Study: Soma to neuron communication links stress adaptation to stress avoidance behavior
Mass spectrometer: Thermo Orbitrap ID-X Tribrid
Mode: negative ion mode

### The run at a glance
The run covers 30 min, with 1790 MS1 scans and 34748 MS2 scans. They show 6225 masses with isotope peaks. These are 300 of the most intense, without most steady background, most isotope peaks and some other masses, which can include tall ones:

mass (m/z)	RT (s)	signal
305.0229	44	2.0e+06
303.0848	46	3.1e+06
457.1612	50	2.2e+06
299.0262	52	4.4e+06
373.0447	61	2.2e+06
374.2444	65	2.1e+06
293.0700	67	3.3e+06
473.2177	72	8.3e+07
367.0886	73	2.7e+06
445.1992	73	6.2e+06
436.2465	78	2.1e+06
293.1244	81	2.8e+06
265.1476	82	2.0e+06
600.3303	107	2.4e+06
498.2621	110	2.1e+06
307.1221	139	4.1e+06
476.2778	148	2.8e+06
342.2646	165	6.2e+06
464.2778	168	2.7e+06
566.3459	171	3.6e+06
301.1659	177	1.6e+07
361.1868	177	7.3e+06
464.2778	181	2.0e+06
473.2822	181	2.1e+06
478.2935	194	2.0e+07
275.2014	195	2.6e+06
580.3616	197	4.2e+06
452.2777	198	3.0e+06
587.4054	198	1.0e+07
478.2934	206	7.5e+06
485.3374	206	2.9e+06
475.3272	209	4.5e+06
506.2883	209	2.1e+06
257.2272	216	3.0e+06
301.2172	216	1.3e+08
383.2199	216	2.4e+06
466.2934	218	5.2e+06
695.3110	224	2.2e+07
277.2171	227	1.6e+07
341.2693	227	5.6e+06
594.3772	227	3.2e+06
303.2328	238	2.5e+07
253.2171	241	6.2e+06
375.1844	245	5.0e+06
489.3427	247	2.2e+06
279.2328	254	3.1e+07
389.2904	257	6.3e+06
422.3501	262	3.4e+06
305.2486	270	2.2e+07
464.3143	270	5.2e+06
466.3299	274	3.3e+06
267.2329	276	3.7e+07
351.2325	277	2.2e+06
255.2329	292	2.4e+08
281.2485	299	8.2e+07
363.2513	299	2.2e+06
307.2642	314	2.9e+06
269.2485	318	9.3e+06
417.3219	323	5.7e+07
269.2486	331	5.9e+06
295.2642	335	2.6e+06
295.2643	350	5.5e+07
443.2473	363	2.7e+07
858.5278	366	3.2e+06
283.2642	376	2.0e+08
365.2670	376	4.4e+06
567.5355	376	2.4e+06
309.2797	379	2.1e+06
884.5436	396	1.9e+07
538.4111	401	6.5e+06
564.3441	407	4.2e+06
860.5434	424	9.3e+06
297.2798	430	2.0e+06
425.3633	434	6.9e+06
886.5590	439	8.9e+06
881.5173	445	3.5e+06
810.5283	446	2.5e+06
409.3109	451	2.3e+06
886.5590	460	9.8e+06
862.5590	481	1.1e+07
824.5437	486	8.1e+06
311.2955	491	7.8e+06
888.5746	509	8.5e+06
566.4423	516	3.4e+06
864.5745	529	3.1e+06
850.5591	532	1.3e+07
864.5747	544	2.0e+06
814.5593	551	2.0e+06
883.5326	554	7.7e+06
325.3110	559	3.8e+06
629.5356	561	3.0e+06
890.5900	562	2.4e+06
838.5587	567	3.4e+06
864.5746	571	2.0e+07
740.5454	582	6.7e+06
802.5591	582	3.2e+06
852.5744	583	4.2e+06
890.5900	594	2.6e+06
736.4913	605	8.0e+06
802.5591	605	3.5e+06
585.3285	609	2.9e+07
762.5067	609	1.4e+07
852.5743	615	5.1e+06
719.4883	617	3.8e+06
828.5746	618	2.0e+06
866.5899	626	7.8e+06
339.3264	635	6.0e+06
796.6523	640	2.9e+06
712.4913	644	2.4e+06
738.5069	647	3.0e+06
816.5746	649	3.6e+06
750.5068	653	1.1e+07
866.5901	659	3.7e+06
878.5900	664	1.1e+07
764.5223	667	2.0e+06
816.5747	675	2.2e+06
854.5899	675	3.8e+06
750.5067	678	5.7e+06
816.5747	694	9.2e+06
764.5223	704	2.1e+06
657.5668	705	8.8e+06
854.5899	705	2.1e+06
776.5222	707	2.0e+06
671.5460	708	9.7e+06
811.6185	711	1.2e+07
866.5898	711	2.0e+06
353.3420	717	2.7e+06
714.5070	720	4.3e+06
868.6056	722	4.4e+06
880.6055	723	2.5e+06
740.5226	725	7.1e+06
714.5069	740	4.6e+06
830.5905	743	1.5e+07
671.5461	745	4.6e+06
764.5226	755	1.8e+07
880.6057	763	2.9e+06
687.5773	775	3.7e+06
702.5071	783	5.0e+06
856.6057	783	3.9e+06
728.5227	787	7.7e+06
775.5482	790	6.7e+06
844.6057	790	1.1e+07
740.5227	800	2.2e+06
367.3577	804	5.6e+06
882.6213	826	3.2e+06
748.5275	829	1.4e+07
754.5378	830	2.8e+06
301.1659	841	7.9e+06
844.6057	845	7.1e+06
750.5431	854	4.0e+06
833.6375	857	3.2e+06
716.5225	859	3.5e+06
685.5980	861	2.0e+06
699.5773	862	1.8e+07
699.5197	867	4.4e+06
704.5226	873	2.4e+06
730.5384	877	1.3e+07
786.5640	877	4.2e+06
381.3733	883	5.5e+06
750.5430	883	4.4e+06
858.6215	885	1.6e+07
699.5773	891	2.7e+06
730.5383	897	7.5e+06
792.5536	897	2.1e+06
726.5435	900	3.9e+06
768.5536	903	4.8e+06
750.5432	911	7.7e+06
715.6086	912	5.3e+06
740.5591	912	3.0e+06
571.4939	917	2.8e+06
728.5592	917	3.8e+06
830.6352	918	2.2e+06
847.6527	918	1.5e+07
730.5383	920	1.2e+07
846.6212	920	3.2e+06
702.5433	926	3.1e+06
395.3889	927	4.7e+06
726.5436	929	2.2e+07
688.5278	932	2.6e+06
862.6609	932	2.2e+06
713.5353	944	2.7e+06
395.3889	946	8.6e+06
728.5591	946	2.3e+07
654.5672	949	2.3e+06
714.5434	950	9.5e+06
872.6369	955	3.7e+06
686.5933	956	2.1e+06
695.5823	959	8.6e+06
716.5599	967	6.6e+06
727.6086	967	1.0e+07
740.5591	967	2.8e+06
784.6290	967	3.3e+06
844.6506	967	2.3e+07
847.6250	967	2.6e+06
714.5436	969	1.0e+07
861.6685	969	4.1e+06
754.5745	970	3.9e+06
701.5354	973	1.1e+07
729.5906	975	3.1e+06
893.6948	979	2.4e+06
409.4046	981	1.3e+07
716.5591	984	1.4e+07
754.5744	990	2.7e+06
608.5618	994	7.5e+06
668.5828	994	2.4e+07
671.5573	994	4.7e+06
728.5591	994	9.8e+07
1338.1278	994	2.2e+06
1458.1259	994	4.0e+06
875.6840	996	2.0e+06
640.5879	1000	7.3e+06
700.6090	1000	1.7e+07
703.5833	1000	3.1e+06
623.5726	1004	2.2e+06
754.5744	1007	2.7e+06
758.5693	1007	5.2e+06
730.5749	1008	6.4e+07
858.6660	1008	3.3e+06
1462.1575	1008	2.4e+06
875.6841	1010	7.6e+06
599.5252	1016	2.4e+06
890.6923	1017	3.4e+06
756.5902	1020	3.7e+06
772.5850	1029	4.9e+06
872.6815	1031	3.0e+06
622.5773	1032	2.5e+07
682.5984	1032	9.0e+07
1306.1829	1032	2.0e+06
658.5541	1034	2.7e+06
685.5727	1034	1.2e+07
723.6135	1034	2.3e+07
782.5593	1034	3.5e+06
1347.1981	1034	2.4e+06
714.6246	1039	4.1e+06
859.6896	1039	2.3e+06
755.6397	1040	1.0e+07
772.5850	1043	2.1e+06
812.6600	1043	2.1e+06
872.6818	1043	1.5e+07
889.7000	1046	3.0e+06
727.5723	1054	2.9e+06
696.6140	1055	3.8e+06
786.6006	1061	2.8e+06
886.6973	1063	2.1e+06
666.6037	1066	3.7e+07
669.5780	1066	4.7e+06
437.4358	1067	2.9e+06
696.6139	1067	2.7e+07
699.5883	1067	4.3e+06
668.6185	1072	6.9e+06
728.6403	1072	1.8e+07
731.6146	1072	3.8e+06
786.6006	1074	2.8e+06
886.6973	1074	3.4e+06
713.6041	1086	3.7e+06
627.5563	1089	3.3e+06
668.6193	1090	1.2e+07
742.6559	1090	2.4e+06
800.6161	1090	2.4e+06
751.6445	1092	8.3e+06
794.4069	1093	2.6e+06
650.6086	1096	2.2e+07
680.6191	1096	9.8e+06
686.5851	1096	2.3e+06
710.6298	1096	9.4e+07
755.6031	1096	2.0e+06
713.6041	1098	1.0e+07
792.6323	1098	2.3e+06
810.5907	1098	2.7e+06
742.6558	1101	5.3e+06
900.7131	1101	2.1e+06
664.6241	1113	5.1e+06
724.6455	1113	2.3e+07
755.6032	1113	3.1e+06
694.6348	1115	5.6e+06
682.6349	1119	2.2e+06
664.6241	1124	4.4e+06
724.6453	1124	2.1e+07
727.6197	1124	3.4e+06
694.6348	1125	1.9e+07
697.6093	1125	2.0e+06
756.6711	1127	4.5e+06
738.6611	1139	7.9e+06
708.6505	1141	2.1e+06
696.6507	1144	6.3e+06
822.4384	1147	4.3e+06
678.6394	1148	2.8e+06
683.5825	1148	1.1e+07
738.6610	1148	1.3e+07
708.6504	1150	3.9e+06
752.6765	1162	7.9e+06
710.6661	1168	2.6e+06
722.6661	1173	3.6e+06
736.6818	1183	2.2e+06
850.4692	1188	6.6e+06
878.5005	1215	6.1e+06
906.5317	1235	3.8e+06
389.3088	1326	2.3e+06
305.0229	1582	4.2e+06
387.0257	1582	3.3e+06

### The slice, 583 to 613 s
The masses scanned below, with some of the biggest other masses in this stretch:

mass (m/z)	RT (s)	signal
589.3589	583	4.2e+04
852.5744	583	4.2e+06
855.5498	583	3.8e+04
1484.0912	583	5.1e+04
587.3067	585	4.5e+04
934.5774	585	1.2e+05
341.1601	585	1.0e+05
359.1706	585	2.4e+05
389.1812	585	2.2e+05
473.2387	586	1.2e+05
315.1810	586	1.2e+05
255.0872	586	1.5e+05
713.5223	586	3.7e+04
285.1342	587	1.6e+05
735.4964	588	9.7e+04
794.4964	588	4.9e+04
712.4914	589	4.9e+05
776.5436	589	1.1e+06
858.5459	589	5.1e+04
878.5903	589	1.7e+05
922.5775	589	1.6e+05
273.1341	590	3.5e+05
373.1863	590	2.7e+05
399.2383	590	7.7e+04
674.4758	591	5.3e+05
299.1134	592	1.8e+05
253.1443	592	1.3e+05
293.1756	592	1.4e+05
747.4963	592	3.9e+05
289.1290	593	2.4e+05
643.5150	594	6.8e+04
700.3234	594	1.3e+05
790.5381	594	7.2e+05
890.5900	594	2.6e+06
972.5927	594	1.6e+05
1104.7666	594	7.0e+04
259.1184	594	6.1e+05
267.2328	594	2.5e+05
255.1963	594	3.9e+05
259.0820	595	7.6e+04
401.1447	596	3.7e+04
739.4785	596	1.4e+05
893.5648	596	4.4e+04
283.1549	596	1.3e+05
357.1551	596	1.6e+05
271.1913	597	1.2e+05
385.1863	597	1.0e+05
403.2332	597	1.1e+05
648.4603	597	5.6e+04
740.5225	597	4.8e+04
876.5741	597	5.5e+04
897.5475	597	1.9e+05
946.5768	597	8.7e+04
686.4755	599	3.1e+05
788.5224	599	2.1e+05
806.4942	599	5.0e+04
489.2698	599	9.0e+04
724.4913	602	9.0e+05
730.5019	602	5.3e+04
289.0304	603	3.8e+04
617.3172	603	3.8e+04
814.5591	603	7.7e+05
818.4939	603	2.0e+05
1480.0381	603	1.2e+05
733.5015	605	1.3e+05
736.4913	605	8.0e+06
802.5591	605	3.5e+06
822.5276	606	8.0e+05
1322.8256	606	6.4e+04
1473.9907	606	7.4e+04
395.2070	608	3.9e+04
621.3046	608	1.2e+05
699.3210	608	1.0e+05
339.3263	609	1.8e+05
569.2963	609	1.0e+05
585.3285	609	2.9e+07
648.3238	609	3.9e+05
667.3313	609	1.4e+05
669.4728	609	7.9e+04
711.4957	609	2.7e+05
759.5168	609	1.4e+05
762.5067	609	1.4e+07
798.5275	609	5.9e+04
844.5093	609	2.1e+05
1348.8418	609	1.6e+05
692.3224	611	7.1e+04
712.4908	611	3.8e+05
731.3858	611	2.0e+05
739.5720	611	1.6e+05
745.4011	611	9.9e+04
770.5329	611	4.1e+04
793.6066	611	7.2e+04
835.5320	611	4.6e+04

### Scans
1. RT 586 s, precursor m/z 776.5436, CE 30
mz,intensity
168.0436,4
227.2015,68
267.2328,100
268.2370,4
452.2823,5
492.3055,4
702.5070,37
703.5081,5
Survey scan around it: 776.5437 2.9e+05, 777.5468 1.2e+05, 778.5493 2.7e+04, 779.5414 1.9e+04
PC 14:0_17:1, C39H76NO8P, [M+CH3COO]-; phosphatidylcholine by its class-specific fragments.
Annotated peaks:
  227.2015 C14H27O2-
  267.2328 C17H31O2-
  702.5070 C38H73NO8P- loss of C3H6O2

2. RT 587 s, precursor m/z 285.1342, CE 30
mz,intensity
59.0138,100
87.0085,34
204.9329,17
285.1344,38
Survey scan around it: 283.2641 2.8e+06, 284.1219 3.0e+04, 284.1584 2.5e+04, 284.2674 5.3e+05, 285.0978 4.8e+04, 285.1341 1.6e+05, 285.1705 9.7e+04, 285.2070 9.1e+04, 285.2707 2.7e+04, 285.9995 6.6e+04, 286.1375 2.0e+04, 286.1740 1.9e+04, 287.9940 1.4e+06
Ion formula C14H21O6-; adduct and structure open. (p = 0.90).
Annotated peaks:
  59.0138 C2H3O2-
  87.0085 C3H3O3-
  285.1344 C14H21O6- precursor

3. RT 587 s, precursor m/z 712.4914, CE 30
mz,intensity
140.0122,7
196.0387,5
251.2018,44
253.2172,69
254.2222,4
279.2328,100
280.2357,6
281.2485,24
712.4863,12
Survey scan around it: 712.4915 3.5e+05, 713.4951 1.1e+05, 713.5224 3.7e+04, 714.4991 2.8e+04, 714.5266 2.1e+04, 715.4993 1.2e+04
Lipid: PE 34:3 (C39H72NO8P, [M-H]-).
Annotated peaks:
  140.0122 C2H7NO4P-
  196.0387 C5H11NO5P-
  251.2018 C16H27O2-
  253.2172 C16H29O2-
  279.2328 C18H31O2-
  281.2485 C18H33O2-
  712.4863 C39H71NO8P- precursor

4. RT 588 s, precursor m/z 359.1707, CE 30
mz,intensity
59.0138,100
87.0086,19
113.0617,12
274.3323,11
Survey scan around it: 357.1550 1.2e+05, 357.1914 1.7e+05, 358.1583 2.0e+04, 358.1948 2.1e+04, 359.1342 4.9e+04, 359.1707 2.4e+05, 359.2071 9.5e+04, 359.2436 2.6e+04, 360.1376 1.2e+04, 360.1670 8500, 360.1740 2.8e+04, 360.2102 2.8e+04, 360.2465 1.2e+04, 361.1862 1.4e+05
Ion formula C17H27O8-; adduct and structure open. (p = 0.98).
Annotated peaks:
  59.0138 C2H3O2-
  87.0086 C3H3O3-
  113.0617 C6H9O2-

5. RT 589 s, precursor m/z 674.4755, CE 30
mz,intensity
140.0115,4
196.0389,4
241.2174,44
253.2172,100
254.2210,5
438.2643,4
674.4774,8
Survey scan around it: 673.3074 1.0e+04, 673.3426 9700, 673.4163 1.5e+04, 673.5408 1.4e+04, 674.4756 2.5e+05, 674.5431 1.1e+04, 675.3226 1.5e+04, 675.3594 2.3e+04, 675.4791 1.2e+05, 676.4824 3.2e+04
Level 3: PE 15:0_16:1 | C36H70NO8P | [M-H]-.
Annotated peaks:
  241.2174 C15H29O2-
  253.2172 C16H29O2-
  674.4774 C36H69NO8P- precursor

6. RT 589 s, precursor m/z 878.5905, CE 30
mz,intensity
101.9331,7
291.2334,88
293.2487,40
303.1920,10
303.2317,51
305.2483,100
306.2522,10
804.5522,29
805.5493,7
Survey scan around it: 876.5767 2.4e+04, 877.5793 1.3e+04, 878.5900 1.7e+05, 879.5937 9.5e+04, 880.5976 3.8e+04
phosphatidylcholine; PC 39:6; C47H82NO8P; [M+CH3COO]-.
Annotated peaks:
  291.2334 C19H31O2-
  293.2487 C19H33O2-
  305.2483 C20H33O2-
  804.5522 C46H79NO8P- loss of C3H6O2

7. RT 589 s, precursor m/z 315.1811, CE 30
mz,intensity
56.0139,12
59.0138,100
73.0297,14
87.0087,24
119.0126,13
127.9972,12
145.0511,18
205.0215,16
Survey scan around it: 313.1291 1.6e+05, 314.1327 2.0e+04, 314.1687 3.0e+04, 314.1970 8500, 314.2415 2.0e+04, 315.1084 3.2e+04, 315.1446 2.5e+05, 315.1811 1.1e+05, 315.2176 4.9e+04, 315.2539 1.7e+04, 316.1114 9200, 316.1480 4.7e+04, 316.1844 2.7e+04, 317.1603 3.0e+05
Ion formula C16H27O6-; adduct and structure open. (p = 0.99).
Annotated peaks:
  59.0138 C2H3O2-
  73.0297 C3H5O2-
  87.0087 C3H3O3-
  145.0511 C6H9O4-

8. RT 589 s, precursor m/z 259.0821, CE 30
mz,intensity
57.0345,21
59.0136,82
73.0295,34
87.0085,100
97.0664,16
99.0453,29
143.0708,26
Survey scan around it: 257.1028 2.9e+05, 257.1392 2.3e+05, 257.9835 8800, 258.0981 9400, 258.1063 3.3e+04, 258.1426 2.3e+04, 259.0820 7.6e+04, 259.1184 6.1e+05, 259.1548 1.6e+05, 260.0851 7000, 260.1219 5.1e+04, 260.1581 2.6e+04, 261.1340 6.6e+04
Ion formula C11H15O7-; adduct and structure open. (p = 0.99).
Annotated peaks:
  57.0345 C3H5O-
  59.0136 C2H3O2-
  73.0295 C3H5O2-
  87.0085 C3H3O3-
  97.0664 C6H9O-
  99.0453 C5H7O2-
  143.0708 C7H11O3-

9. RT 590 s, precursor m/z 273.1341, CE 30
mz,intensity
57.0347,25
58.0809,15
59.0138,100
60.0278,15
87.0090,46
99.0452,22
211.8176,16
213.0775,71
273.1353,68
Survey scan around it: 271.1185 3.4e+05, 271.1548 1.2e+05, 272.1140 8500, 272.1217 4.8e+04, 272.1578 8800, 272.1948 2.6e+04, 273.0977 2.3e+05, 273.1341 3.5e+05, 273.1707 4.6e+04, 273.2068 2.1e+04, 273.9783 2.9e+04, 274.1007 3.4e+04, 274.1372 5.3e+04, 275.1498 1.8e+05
Ion formula C13H21O6-; adduct and structure open. (p = 1.00).
Annotated peaks:
  57.0347 C3H5O-
  59.0138 C2H3O2-
  87.0090 C3H3O3-
  99.0452 C5H7O2-
  213.0775 C10H13O5- loss of C3H8O
  273.1353 C13H21O6- precursor

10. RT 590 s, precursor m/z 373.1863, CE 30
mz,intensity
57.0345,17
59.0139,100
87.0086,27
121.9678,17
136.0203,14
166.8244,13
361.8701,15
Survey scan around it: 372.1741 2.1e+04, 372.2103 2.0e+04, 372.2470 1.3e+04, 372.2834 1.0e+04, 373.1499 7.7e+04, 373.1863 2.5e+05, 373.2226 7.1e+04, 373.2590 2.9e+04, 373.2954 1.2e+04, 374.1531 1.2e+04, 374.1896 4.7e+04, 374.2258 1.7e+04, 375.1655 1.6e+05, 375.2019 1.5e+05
Ion formula C18H29O8-; adduct and structure open. (p = 0.98).
Annotated peaks:
  57.0345 C3H5O-
  59.0139 C2H3O2-
  87.0086 C3H3O3-

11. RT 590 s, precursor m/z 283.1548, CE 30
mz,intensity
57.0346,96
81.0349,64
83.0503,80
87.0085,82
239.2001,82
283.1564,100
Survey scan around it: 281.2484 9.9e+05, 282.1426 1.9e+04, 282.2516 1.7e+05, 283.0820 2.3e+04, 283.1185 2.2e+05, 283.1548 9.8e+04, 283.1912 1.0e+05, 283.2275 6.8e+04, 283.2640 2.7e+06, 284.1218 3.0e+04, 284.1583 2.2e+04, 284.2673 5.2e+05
Ion formula C15H23O5-; adduct and structure open. (p = 0.96).
Annotated peaks:
  57.0346 C3H5O-
  81.0349 C5H5O-
  83.0503 C5H7O-
  87.0085 C3H3O3-
  283.1564 C15H23O5- precursor

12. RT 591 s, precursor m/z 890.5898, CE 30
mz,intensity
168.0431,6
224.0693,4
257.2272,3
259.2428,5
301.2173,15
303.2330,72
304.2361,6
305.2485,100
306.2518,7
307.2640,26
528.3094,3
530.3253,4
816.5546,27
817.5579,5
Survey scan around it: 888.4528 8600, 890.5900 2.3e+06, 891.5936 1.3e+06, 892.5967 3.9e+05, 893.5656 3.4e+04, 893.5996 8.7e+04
[M+CH3COO]- of PC 20:3_20:4, C48H82NO8P (rule-based lipid annotation).
Annotated peaks:
  168.0431 C4H11NO4P-
  224.0693 C7H15NO5P-
  259.2428 C19H31-
  301.2173 C20H29O2-
  303.2330 C20H31O2-
  305.2485 C20H33O2-
  307.2640 C20H35O2-
  530.3253 C27H49NO7P-
  816.5546 C47H79NO8P- loss of C3H6O2

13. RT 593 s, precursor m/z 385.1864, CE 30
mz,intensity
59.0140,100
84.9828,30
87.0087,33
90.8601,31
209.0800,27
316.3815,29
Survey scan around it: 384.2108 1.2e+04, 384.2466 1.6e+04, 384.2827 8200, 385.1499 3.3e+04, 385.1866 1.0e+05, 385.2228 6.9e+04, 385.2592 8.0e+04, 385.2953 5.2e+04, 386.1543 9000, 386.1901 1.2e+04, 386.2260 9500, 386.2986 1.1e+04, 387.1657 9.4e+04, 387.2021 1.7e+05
Ion formula C19H29O8-; adduct and structure open. This scan alone may not settle the call. (p = 0.92) The spectrum may be mixed.
Annotated peaks:
  59.0140 C2H3O2-
  87.0087 C3H3O3-

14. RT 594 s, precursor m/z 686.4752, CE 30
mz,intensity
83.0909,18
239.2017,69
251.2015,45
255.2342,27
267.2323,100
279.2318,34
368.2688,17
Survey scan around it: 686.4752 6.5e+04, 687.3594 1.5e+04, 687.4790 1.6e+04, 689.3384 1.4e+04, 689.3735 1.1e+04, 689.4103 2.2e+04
Ion C37H69NO8P-, likely [M-H]- of C37H70NO8P; structure open. (p = 0.84).
Annotated peaks:
  239.2017 C15H27O2-
  251.2015 C16H27O2-
  267.2323 C17H31O2-
  279.2318 C18H31O2-

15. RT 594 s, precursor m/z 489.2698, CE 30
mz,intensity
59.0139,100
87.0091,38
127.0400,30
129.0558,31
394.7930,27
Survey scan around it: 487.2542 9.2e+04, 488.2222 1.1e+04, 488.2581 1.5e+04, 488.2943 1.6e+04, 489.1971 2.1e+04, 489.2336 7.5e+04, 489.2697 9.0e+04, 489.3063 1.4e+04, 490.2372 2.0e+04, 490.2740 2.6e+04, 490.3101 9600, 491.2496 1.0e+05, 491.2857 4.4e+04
Best ion formula, uncertain: C24H41O10-. (p = 0.54) The spectrum may be mixed.
Annotated peaks:
  59.0139 C2H3O2-
  87.0091 C3H3O3-
  127.0400 C6H7O3-
  129.0558 C6H9O3-

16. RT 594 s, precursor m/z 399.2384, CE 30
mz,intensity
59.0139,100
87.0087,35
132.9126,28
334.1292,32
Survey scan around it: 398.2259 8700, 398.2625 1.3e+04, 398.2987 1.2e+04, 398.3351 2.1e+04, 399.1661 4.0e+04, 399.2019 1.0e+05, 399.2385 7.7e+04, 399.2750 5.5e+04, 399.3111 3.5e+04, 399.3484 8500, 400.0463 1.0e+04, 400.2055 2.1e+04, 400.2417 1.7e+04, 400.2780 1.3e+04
Ion formula C21H35O7-; adduct and structure open. (p = 0.94).
Annotated peaks:
  59.0139 C2H3O2-
  87.0087 C3H3O3-

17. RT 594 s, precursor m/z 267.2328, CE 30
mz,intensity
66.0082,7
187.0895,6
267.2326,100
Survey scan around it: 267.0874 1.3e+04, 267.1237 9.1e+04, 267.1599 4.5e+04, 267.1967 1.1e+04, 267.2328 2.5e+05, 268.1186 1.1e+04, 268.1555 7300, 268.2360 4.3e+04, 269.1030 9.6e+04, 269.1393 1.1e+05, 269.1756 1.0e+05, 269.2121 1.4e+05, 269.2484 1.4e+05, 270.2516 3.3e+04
Ion formula C17H31O2-; adduct and structure open. Possibly formed in the source.

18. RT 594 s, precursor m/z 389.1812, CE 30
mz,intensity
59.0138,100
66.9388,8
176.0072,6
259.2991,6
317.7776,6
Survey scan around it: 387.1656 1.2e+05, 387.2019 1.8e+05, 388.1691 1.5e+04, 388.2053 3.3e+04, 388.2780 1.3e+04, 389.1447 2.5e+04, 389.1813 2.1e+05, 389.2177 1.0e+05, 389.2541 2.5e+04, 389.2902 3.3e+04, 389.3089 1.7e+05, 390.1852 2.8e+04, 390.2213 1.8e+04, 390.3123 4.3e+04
Best ion formula, uncertain: C18H29O9-. (p = 0.85) The spectrum may be mixed.
Annotated peaks:
  59.0138 C2H3O2-

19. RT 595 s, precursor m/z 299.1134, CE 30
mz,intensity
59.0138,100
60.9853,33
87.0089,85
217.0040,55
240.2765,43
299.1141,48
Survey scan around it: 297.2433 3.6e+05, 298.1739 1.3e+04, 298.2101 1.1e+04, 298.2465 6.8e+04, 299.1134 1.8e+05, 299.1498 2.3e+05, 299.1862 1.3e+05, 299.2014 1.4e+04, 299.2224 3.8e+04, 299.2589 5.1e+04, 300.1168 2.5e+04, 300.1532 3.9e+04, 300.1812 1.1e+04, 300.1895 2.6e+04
Best ion formula, uncertain: C14H19O7-. (p = 0.72) The spectrum may be mixed.
Annotated peaks:
  59.0138 C2H3O2-
  87.0089 C3H3O3-
  299.1141 C14H19O7- precursor

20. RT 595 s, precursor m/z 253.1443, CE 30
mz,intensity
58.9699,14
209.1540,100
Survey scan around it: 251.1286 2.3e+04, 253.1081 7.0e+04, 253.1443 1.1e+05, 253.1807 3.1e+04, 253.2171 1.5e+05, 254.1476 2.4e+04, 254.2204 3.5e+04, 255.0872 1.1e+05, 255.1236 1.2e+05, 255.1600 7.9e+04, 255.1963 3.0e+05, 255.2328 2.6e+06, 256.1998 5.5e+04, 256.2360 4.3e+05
Ion C14H21O4-, likely [M-H]- of C14H22O4; structure open. This scan alone may not settle the call. (p = 0.86) The spectrum may be mixed.
Structure candidates for C14H22O4 [M-H]-, most likely first:
  0.23 C=C1C(=O)OC(CCCCCCCC)C1C(=O)O
  0.03 4-methyl-2-octyl-5-oxo-2H-furan-3-carboxylic acid, CCCCCCCCC1OC(=O)C(C)=C1C(=O)O
  0.74 something else
Annotated peaks:
  209.1540 C13H21O2- loss of CO2

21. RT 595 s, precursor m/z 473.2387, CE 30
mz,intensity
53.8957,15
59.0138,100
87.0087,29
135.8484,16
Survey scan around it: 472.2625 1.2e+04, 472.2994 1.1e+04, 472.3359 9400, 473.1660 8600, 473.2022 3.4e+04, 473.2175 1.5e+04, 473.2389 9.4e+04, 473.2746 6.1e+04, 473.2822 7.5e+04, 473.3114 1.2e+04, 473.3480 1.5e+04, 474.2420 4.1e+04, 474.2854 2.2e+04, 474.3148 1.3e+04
Best ion formula, uncertain: C23H37O10-. Another ion of the same compound would help confirm this. (p = 0.76) The spectrum may be mixed.
Annotated peaks:
  59.0138 C2H3O2-
  87.0087 C3H3O3-

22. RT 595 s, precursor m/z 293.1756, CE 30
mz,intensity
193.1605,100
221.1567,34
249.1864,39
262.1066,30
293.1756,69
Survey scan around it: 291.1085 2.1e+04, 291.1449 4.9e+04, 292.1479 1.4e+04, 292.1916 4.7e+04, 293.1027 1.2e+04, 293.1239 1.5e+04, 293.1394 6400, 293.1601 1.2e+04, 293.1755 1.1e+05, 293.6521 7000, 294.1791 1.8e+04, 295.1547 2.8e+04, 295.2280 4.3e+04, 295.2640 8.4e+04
Ion C17H25O4-, likely [M-H]- of C17H26O4; structure open. (p = 0.77).
Annotated peaks:
  193.1605 C13H21O-
  249.1864 C16H25O2- loss of CO2
  293.1756 C17H25O4- precursor

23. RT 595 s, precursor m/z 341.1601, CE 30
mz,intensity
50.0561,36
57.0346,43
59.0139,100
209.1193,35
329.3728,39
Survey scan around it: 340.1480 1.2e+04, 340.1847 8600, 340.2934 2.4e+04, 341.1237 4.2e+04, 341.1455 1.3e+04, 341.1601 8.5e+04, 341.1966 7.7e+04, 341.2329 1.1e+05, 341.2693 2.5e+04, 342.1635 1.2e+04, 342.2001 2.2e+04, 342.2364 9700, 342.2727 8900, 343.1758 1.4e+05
Best ion formula, uncertain: C17H25O7-. (p = 0.90) The spectrum may be mixed.
Annotated peaks:
  57.0346 C3H5O-
  59.0139 C2H3O2-

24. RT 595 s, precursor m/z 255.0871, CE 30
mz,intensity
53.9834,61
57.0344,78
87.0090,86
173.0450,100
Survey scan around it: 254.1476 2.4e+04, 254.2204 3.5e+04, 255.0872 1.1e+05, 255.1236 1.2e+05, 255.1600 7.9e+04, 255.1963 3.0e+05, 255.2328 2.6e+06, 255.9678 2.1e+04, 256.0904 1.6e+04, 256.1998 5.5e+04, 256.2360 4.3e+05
Ion formula C12H15O6-; adduct and structure open. (p = 0.97).
Annotated peaks:
  57.0344 C3H5O-
  87.0090 C3H3O3-
  173.0450 C7H9O5- loss of C5H6O

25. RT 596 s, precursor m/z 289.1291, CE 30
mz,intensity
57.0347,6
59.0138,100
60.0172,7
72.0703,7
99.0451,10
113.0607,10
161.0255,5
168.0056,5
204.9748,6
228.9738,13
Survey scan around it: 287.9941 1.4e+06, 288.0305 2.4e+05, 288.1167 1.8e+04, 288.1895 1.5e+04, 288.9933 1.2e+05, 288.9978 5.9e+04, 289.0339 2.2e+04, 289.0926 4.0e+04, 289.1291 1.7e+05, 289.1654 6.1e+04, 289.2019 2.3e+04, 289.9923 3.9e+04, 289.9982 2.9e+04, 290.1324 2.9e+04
Ion formula C13H21O7-; adduct and structure open. This scan alone may not settle the call. (p = 0.95) The spectrum may be mixed.
Annotated peaks:
  57.0347 C3H5O-
  59.0138 C2H3O2-
  99.0451 C5H7O2-
  113.0607 C6H9O2-

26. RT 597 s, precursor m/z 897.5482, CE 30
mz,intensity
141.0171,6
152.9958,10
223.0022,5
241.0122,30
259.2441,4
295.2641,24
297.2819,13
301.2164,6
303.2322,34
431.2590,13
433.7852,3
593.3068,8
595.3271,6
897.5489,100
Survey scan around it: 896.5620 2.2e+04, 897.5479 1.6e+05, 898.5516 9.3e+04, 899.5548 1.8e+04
Fragments are those of a phosphatidylinositol. Mass fits PI 19:1_20:4, C48H83O13P, as [M-H]-.
Annotated peaks:
  152.9958 C3H6O5P-
  241.0122 C6H10O8P-
  295.2641 C19H35O2-
  301.2164 C20H29O2-
  303.2322 C20H31O2-
  431.2590 C29H35O3-
  897.5489 C48H82O13P- precursor

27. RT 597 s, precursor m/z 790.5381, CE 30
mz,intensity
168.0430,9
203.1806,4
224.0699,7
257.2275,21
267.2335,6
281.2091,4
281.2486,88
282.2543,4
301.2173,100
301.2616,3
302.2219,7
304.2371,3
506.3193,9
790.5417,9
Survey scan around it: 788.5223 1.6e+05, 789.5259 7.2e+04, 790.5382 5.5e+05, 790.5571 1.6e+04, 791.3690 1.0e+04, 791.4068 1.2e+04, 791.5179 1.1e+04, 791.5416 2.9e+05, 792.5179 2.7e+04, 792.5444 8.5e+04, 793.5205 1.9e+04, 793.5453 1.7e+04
Ion formula C45H77NO8P-; adduct and structure open. (p = 1.00). Likely class: Glycerophospholipids.
Annotated peaks:
  168.0430 C4H11NO4P-
  224.0699 C7H15NO5P-
  257.2275 C19H29-
  267.2335 C17H31O2-
  281.2486 C18H33O2-
  301.2173 C20H29O2-
  790.5417 C45H77NO8P- precursor

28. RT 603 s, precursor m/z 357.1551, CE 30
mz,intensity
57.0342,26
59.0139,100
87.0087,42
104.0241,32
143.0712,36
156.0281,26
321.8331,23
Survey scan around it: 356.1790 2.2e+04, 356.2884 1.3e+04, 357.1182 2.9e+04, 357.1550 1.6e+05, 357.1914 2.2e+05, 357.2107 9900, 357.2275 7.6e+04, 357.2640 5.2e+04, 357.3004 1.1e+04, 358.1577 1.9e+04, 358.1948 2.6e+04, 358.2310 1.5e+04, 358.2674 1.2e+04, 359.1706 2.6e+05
Ion formula C17H25O8-; adduct and structure open. (p = 0.96).
Annotated peaks:
  57.0342 C3H5O-
  59.0139 C2H3O2-
  87.0087 C3H3O3-
  143.0712 C7H11O3-

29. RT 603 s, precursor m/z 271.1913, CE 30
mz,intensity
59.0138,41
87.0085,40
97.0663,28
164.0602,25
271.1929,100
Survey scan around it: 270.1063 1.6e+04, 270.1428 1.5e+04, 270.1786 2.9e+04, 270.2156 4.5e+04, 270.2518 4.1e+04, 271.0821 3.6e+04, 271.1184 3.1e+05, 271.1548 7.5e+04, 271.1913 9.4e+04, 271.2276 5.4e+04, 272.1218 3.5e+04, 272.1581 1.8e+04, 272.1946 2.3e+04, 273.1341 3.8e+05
Ion formula C15H27O4-; adduct and structure open. (p = 0.91).
Annotated peaks:
  59.0138 C2H3O2-
  87.0085 C3H3O3-
  97.0663 C6H9O-
  271.1929 C15H27O4- precursor

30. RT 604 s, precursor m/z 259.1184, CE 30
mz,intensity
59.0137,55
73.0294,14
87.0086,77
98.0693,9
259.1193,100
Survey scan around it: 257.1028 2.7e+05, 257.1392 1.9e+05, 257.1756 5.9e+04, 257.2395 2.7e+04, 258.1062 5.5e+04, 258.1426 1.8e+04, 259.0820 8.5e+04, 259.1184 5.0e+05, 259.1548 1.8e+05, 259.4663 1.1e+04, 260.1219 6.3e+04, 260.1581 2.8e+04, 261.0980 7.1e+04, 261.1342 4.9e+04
Ion formula C12H19O6-; adduct and structure open. (p = 0.99).
Annotated peaks:
  59.0137 C2H3O2-
  73.0294 C3H5O2-
  87.0086 C3H3O3-
  259.1193 C12H19O6- precursor

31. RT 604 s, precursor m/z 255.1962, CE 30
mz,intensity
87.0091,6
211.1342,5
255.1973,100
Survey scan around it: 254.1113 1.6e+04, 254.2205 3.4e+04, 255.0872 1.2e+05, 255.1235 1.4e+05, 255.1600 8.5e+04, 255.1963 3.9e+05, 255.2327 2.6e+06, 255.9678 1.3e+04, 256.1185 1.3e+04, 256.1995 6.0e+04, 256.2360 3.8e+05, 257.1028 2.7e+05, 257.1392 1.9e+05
Ion formula C15H27O3-; adduct and structure open. (p = 0.98).
Annotated peaks:
  87.0091 C3H3O3-
  211.1342 C12H19O3- loss of C3H8
  255.1973 C15H27O3- precursor

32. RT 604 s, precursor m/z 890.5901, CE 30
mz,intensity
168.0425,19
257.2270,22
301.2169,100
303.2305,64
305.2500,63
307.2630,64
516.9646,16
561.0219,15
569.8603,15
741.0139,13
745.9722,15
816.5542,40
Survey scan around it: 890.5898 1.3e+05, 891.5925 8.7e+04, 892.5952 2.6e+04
PC 20:2_20:5, C48H82NO8P, [M+CH3COO]-; phosphatidylcholine by its class-specific fragments.
Annotated peaks:
  168.0425 C4H11NO4P-
  257.2270 C19H29-
  301.2169 C20H29O2-
  816.5542 C47H79NO8P- loss of C3H6O2

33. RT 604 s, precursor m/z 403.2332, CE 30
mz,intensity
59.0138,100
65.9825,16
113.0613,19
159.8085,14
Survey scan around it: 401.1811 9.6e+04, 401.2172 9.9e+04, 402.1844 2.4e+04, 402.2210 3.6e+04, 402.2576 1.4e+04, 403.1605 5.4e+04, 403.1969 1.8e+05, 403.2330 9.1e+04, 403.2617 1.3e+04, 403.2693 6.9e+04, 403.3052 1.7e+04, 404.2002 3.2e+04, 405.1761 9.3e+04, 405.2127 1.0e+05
Ion formula C20H35O8-; adduct and structure open. (p = 0.96).
Annotated peaks:
  59.0138 C2H3O2-
  113.0613 C6H9O2-

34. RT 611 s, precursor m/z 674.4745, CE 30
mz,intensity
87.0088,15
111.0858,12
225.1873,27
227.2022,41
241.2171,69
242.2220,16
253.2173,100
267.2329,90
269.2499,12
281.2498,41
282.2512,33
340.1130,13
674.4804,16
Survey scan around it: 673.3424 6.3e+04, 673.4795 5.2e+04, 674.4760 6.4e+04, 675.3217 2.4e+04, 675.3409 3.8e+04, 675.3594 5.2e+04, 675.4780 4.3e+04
Ion C36H69NO8P-, likely [M-H]- of C36H70NO8P; structure open. (p = 0.97). Likely class: Glycerophospholipids.
Annotated peaks:
  87.0088 C3H3O3-
  227.2022 C14H27O2-
  241.2171 C15H29O2-
  253.2173 C16H29O2-
  267.2329 C17H31O2-
  674.4804 C36H69NO8P- precursor

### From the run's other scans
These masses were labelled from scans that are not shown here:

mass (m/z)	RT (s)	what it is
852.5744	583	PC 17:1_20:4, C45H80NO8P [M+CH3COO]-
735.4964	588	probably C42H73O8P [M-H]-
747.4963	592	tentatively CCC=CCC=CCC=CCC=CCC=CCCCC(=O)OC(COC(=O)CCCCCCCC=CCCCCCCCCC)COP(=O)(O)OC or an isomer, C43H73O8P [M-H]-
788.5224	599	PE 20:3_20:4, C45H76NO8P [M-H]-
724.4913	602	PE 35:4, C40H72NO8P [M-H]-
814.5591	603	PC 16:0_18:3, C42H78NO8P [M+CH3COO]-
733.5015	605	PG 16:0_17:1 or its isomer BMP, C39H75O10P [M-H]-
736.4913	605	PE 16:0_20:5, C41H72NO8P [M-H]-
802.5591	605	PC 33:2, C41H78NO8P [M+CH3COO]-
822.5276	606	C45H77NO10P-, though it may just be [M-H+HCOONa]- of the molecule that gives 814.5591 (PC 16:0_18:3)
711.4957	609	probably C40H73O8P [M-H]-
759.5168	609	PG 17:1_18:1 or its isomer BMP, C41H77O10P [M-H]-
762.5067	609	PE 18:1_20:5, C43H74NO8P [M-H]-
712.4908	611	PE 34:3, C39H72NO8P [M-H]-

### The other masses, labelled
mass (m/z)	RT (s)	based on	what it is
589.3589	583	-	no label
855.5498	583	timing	probably [M+NO3]- of the molecule that gives 852.5744 (PC 17:1_20:4)
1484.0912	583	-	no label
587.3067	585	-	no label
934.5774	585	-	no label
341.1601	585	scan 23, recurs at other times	tentatively C17H25O7- (the spectrum may be mixed) (perhaps background, or a peak's tail)
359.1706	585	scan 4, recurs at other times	C17H27O8- (perhaps background, or a peak's tail)
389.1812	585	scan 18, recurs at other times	tentatively C18H29O9- (the spectrum may be mixed) (perhaps background, or a peak's tail)
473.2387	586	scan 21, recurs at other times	tentatively C23H37O10- (the spectrum may be mixed) (perhaps background, or a peak's tail)
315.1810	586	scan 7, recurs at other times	C16H27O6- (perhaps background, or a peak's tail)
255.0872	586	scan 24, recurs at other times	C12H15O6- (perhaps background, or a peak's tail)
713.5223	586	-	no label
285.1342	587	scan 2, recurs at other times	C14H21O6- (perhaps background, or a peak's tail)
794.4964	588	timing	probably [M-H+CH3COONa]- of the molecule that gives 712.4914 (PE 34:3)
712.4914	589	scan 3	PE 34:3, C39H72NO8P [M-H]-
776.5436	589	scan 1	PC 14:0_17:1, C39H76NO8P [M+CH3COO]-
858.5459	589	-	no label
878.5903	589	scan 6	PC 39:6, C47H82NO8P [M+CH3COO]-
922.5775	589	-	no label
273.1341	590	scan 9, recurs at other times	C13H21O6- (perhaps background, or a peak's tail)
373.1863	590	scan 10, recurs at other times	C18H29O8- (perhaps background, or a peak's tail)
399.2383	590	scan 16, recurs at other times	C21H35O7- (perhaps background, or a peak's tail)
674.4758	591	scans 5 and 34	PE 15:0_16:1, C36H70NO8P [M-H]-
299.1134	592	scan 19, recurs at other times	tentatively C14H19O7- (the spectrum may be mixed) (perhaps background, or a peak's tail)
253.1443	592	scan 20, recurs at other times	probably C14H22O4 [M-H]- (the spectrum may be mixed) (perhaps background, or a peak's tail)
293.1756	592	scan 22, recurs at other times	probably C17H26O4 [M-H]- (perhaps background, or a peak's tail)
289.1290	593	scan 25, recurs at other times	probably C13H21O7- (the spectrum may be mixed) (perhaps background, or a peak's tail)
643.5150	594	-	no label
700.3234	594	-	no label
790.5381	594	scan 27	C45H77NO8P-
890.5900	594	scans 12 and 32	PC 20:3_20:4, C48H82NO8P [M+CH3COO]-
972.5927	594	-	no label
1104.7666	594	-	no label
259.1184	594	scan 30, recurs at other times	C12H19O6- (perhaps background, or a peak's tail)
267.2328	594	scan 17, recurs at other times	probably C17H31O2- (perhaps background, or a peak's tail)
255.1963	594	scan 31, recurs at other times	C15H27O3- (perhaps background, or a peak's tail)
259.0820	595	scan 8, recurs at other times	C11H15O7- (perhaps background, or a peak's tail)
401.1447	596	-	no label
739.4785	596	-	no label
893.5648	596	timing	probably [M+NO3]- of the molecule that gives 890.5900 (PC 20:3_20:4)
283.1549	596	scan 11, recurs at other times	C15H23O5- (perhaps background, or a peak's tail)
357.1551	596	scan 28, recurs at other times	C17H25O8- (perhaps background, or a peak's tail)
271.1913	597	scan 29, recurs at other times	C15H27O4- (perhaps background, or a peak's tail)
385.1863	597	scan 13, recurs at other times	probably C19H29O8- (the spectrum may be mixed) (perhaps background, or a peak's tail)
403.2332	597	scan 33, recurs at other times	C20H35O8- (perhaps background, or a peak's tail)
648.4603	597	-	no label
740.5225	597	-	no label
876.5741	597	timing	probably [M+HCOO]- of the molecule that gives 890.5900 (PC 20:3_20:4)
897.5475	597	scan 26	PI 19:1_20:4, C48H83O13P [M-H]-
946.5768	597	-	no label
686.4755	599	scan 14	probably C37H70NO8P [M-H]-
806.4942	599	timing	probably [M-H+CH3COONa]- of the molecule that gives 724.4913 (PE 35:4)
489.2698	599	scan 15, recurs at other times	tentatively C24H41O10- (the spectrum may be mixed) (perhaps background, or a peak's tail)
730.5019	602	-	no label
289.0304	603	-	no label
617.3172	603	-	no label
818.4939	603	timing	probably [M-H+CH3COONa]- of the molecule that gives 736.4913 (PE 16:0_20:5)
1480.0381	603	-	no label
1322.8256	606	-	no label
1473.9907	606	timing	probably [2M-H]- of the molecule that gives 736.4913 (PE 16:0_20:5)
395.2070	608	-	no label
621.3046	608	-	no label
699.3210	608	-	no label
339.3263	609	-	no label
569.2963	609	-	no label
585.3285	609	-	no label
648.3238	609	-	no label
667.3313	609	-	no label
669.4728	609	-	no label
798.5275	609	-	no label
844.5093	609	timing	probably [M-H+CH3COONa]- of the molecule that gives 762.5067 (PE 18:1_20:5)
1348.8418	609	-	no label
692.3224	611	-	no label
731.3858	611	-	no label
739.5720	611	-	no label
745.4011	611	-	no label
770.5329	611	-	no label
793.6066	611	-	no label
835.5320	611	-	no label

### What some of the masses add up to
- At 583 s, 2 masses probably come from one molecule, PC 17:1_20:4 (C45H80NO8P): 852.5744 [M+CH3COO]- and 855.5498 [M+NO3]-.
- At 589 s, 2 masses probably come from one molecule, PE 34:3 (C39H72NO8P): 712.4914 [M-H]- and 794.4964 [M-H+CH3COONa]-.
- At 594 s, 3 masses probably come from one molecule, PC 20:3_20:4 (C48H82NO8P): 890.5900 [M+CH3COO]-, 876.5741 [M+HCOO]- and 893.5648 [M+NO3]-.
- At 602 s, 2 masses probably come from one molecule, PE 35:4 (C40H72NO8P): 724.4913 [M-H]- and 806.4942 [M-H+CH3COONa]-.
- At 605 s, 3 masses probably come from one molecule, PE 16:0_20:5 (C41H72NO8P): 736.4913 [M-H]-, 818.4939 [M-H+CH3COONa]- and 1473.9907 [2M-H]-.
- At 609 s, 2 masses probably come from one molecule, PE 18:1_20:5 (C43H74NO8P): 762.5067 [M-H]- and 844.5093 [M-H+CH3COONa]-.